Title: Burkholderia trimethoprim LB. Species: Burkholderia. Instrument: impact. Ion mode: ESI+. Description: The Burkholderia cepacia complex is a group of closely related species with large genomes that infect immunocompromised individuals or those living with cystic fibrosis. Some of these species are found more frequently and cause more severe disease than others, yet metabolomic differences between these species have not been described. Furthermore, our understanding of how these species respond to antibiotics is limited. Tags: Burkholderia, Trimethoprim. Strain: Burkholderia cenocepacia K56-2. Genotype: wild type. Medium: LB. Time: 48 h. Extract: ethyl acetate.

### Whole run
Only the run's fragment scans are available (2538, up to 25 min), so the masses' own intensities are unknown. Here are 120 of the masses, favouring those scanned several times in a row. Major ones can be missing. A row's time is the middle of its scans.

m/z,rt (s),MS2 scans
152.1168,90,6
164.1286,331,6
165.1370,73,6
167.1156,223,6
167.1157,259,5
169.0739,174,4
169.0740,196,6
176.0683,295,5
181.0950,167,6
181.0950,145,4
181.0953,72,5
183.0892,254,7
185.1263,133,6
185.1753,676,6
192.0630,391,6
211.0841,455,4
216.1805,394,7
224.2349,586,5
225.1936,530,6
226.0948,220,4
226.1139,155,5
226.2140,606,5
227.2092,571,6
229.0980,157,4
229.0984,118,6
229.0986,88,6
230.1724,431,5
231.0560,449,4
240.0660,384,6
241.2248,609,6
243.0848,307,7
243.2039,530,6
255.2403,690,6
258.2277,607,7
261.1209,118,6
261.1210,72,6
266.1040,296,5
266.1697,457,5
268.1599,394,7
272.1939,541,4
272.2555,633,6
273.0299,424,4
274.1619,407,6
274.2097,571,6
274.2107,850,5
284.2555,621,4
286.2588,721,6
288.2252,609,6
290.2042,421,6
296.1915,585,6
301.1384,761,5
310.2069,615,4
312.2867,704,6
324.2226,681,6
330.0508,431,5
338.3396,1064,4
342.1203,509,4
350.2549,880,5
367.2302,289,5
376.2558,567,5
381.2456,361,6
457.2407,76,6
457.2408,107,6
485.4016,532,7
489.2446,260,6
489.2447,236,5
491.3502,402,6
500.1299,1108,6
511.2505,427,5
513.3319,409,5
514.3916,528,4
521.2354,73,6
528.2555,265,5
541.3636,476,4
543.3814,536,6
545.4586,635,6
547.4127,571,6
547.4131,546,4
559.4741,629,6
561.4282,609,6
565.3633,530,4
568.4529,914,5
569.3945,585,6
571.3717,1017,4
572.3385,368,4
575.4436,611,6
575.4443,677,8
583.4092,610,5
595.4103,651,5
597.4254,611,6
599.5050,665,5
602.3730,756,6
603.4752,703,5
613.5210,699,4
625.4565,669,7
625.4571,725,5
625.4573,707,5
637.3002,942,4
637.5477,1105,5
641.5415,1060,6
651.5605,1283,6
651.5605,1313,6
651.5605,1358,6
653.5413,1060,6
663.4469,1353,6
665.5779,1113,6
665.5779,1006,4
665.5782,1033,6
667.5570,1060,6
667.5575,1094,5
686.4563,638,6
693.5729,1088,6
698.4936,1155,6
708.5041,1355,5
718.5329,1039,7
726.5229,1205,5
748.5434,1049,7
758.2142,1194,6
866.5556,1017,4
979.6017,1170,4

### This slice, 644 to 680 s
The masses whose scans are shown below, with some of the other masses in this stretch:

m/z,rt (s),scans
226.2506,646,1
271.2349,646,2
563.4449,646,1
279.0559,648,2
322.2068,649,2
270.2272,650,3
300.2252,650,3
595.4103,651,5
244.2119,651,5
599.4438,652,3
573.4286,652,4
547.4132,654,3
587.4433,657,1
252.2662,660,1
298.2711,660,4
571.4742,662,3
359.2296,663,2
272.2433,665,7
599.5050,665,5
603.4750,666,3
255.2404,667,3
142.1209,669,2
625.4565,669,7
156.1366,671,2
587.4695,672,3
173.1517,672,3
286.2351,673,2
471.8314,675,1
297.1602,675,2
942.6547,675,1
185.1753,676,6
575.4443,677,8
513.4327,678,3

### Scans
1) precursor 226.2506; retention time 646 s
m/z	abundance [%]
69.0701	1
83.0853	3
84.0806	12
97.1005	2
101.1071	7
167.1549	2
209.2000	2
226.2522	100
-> C15H32N+; most likely C15H31N as [M+H]+. No structure assigned. (p = 0.82).
Fragment ions:
m/z 69.0701 C5H9+
m/z 83.0853 C6H11+
m/z 84.0806 C5H10N+
m/z 97.1005 C7H13+
m/z 226.2522 precursor

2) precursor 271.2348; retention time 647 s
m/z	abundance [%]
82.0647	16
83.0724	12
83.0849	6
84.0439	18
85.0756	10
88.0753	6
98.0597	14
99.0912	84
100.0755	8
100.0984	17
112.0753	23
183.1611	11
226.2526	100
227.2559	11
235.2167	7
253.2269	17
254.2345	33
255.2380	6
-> C15H31N2O2+; most likely C15H30N2O2 as [M+H]+. No structure assigned. This scan alone may not settle the call. (p = 0.71).
Fragment ions:
m/z 82.0647 C5H8N+
m/z 83.0849 C6H11+
m/z 84.0439 C4H6NO+
m/z 85.0756 C4H9N2+
m/z 88.0753 C4H10NO+
m/z 98.0597 C5H8NO+
m/z 99.0912 C5H11N2+
m/z 100.0755 C5H10NO+
m/z 112.0753 C6H10NO+
m/z 235.2167 C15H27N2+ loss of 2 H2O
m/z 253.2269 C15H29N2O+ loss of H2O

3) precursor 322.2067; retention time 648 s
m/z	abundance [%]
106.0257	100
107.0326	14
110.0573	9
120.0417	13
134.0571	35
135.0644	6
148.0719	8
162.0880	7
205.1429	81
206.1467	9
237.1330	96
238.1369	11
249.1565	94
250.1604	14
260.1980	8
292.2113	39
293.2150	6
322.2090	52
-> C15H29N3NaO3+; most likely C15H29N3O3 as [M+Na]+. No structure assigned. Another ion of the same compound would help confirm this. (p = 0.71).
Fragment ions:
m/z 106.0257 C4H5NNaO+
m/z 110.0573 C4H9NNaO+
m/z 120.0417 C5H7NNaO+
m/z 134.0571 C6H9NNaO+
m/z 148.0719 C4H10N3O3+
m/z 162.0880 C8H13NNaO+
m/z 249.1565 C12H22N2NaO2+ loss of C3H7NO
m/z 322.2090 precursor

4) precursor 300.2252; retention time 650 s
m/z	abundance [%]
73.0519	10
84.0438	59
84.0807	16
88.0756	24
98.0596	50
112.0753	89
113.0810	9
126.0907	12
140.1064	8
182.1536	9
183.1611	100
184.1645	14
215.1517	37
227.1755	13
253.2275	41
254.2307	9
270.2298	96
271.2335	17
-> Elutes with scan 3, and the two masses fit one molecule, C15H29N3O3, as [M+Na]+ there and [M+H]+ here. So this ion is probably C15H30N3O3+.
Fragment ions:
m/z 84.0807 C5H10N+
m/z 88.0756 C4H10NO+
m/z 112.0753 C6H10NO+
m/z 126.0907 C7H12NO+
m/z 140.1064 C8H14NO+
m/z 182.1536 C11H20NO+
m/z 227.1755 C12H23N2O2+ loss of C3H7NO

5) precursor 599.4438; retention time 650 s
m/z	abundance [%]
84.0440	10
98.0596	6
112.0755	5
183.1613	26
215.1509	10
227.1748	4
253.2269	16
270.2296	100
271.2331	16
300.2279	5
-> Small ions: 112.0755 C6H10NO+, 84.0440 C4H6NO+. No formula scored well. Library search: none.

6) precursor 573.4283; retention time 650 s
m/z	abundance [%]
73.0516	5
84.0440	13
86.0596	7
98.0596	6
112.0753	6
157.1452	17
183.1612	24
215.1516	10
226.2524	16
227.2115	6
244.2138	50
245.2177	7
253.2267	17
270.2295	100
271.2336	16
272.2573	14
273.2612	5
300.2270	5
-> Small ions: 112.0753 C6H10NO+, 86.0596 C4H8NO+, 84.0440 C4H6NO+. No formula scored well. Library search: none.

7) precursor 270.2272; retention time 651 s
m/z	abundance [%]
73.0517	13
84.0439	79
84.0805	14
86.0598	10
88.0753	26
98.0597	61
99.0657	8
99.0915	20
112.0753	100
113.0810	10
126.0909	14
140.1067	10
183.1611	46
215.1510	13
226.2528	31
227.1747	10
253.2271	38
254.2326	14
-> Small ions: 99.0915 C5H11N2+. No formula scored well. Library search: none.

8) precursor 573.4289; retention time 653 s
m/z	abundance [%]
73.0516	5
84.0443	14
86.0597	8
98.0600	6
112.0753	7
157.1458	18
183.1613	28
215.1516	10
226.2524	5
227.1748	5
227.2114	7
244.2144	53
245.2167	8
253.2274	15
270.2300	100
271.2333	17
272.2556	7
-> Small ions: 112.0753 C6H10NO+, 98.0600 C5H8NO+, 86.0597 C4H8NO+, 84.0443 C4H6NO+. No formula scored well. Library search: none.

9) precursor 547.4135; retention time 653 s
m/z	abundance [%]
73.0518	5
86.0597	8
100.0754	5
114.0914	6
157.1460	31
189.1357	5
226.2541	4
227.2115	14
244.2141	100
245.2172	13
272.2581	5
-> Best ion formula, uncertain: C26H55N6O6+. (p = 0.77).
Fragment ions:
m/z 86.0597 C4H8NO+
m/z 100.0754 C5H10NO+
m/z 114.0914 C6H12NO+
m/z 227.2115 C13H27N2O+
m/z 272.2581 C16H34NO2+

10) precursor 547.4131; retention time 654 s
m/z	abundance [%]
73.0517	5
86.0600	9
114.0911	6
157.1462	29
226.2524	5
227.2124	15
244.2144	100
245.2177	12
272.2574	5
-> Best ion formula, uncertain: C26H55N6O6+. (p = 0.77).
Fragment ions:
m/z 86.0600 C4H8NO+
m/z 114.0911 C6H12NO+
m/z 226.2524 C15H32N+
m/z 272.2574 C16H34NO2+

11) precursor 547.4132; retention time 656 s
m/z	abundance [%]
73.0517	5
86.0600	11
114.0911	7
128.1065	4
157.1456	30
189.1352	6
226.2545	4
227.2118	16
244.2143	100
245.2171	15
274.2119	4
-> Best ion formula, uncertain: C26H55N6O6+. (p = 0.77).
Fragment ions:
m/z 86.0600 C4H8NO+
m/z 114.0911 C6H12NO+
m/z 128.1065 C7H14NO+
m/z 227.2118 C13H27N2O+
m/z 274.2119 C13H28N3O3+

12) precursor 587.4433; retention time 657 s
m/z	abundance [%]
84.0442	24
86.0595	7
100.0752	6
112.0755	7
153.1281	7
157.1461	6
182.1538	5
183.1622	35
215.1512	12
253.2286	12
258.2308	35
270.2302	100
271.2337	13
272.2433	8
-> Small ions: 112.0755 C6H10NO+, 86.0595 C4H8NO+, 84.0442 C4H6NO+. No formula scored well. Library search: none.

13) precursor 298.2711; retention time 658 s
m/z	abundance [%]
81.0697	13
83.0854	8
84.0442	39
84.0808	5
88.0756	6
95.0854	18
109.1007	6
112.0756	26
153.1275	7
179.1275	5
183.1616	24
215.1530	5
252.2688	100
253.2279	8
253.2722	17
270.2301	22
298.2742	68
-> Best ion formula, uncertain: C18H36NO2+. This spectrum alone may not be enough to confirm it. (p = 0.58).
Fragment ions:
m/z 81.0697 C6H9+
m/z 83.0854 C6H11+
m/z 84.0442 C4H6NO+
m/z 84.0808 C5H10N+
m/z 88.0756 C4H10NO+
m/z 95.0854 C7H11+
m/z 109.1007 C8H13+
m/z 112.0756 C6H10NO+
m/z 153.1275 C10H17O+
m/z 252.2688 C17H34N+ loss of CH2O2
m/z 298.2742 precursor

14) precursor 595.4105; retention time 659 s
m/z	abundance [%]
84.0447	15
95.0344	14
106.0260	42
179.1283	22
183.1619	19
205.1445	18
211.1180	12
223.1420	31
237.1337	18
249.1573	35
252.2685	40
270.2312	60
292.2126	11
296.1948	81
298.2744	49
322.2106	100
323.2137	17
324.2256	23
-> Small ions: 95.0344 C3H3N4+, 84.0447 C4H6NO+. No formula scored well. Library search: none.

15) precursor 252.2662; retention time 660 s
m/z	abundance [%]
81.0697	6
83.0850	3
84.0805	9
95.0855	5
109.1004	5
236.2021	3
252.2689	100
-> The ion is C17H34N+. (p = 0.99).
Fragment ions:
m/z 81.0697 C6H9+
m/z 83.0850 C6H11+
m/z 84.0805 C5H10N+
m/z 95.0855 C7H11+
m/z 109.1004 C8H13+
m/z 252.2689 precursor

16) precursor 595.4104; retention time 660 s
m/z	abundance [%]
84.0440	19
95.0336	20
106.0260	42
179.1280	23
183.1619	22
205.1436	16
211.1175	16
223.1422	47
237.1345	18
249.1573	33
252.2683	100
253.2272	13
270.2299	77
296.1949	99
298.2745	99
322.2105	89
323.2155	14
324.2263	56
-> Small ions: 84.0440 C4H6NO+. No formula scored well. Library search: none.

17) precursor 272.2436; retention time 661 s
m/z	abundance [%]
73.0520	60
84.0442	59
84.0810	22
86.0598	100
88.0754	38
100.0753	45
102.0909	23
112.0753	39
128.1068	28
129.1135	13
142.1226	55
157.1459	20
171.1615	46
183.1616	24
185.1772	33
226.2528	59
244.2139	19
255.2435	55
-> Precursor loses C2H4 to 244.2139. No formula scored well. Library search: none.

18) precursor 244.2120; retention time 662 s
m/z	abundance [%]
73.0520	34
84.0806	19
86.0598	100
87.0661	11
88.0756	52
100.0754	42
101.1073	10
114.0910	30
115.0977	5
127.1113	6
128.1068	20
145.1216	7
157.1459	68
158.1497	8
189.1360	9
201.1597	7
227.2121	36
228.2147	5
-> Small ions: 101.1073 C5H13N2+. Formula candidates: C11H26N5O+, score 0.18. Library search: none.

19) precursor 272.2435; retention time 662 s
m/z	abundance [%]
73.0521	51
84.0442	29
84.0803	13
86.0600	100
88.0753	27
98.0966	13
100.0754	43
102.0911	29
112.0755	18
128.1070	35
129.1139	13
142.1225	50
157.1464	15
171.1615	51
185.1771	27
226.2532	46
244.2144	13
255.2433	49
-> Precursor loses C2H4 to 244.2144. No formula scored well. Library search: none.

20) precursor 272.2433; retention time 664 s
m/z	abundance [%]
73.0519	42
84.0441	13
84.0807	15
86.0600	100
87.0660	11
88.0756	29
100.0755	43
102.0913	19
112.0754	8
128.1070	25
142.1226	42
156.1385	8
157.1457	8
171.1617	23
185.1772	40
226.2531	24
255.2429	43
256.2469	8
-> No formula scored well. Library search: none.

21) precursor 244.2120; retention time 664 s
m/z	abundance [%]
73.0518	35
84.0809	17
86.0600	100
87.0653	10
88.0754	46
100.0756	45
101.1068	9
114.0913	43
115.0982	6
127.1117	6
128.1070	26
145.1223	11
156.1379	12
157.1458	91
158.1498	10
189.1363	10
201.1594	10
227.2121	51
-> Small ions: 101.1068 C5H13N2+. No formula scored well. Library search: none.

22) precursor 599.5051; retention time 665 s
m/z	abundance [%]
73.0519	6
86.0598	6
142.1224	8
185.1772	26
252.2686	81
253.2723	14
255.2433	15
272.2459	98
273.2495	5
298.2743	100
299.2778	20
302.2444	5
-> Small ions: 142.1224 C8H16NO+, 86.0598 C4H8NO+. No formula scored well. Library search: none.

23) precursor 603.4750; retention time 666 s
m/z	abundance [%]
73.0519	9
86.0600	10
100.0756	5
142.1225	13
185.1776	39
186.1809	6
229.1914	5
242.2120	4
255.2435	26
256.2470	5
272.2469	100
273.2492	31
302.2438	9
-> Best ion formula, uncertain: C30H63N6O6+.

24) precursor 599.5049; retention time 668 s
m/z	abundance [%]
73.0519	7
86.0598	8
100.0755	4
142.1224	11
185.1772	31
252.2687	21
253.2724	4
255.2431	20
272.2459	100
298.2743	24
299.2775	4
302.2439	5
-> Small ions: 142.1224 C8H16NO+, 86.0598 C4H8NO+. No formula scored well. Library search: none.

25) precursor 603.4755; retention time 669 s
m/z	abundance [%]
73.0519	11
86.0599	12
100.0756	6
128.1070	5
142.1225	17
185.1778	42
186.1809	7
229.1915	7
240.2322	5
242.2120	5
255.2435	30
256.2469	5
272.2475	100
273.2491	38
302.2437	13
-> Best ion formula, uncertain: C30H63N6O6+.

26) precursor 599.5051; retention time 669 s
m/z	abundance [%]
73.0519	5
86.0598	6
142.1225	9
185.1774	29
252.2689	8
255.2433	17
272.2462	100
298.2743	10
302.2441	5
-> Small ions: 142.1225 C8H16NO+, 86.0598 C4H8NO+. No formula scored well. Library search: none.

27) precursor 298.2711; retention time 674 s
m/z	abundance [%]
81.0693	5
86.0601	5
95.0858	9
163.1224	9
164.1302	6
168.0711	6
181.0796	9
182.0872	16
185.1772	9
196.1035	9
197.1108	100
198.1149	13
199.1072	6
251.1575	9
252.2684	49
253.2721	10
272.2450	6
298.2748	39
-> C18H36NO2+; most likely C18H35NO2 as [M+H]+. No structure assigned.

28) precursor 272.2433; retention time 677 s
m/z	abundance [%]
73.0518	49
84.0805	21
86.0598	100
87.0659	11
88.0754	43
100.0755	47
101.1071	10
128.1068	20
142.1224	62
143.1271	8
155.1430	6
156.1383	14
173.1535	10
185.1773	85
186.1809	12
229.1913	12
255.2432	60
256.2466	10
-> Small ions: 101.1071 C5H13N2+. No formula scored well. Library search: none.

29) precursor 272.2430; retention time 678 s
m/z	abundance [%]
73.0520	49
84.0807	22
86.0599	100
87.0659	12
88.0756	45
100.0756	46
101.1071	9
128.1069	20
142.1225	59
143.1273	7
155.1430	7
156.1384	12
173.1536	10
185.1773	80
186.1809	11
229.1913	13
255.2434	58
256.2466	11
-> Small ions: 101.1071 C5H13N2+. No formula scored well. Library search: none.

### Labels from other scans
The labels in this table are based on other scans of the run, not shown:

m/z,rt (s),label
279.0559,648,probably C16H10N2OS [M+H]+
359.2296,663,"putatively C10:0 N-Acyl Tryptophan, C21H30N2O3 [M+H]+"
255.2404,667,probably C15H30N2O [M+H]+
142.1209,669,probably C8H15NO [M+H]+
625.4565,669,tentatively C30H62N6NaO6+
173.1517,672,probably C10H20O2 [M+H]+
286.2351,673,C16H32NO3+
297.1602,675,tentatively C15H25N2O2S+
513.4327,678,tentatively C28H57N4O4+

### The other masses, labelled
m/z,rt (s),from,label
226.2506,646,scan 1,probably C15H31N [M+H]+
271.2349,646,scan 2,probably C15H30N2O2 [M+H]+
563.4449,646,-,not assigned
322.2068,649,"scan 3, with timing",probably [M+Na]+ of the molecule that gives 300.2252 (C15H29N3O3)
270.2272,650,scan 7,not assigned
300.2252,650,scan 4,probably C15H29N3O3 [M+H]+
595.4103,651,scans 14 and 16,not assigned
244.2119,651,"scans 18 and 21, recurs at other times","not assigned (perhaps background, or a peak's tail)"
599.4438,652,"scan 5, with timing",probably [2M+H]+ of the molecule that gives 300.2252 (C15H29N3O3)
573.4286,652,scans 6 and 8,not assigned
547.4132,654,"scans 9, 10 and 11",tentatively C26H55N6O6+
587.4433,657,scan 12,not assigned
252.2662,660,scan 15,C17H34N+
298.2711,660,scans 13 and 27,probably C18H35NO2 [M+H]+
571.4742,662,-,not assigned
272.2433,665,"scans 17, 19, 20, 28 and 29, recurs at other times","not assigned (perhaps background, or a peak's tail)"
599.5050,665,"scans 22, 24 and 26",not assigned
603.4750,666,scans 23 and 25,tentatively C30H63N6O6+
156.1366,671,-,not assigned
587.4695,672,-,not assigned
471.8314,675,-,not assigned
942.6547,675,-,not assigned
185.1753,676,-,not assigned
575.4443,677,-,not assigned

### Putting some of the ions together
- At 650 s, 3 masses probably come from one molecule, C15H29N3O3: 300.2252 [M+H]+, 322.2068 [M+Na]+ and 599.4438 [2M+H]+.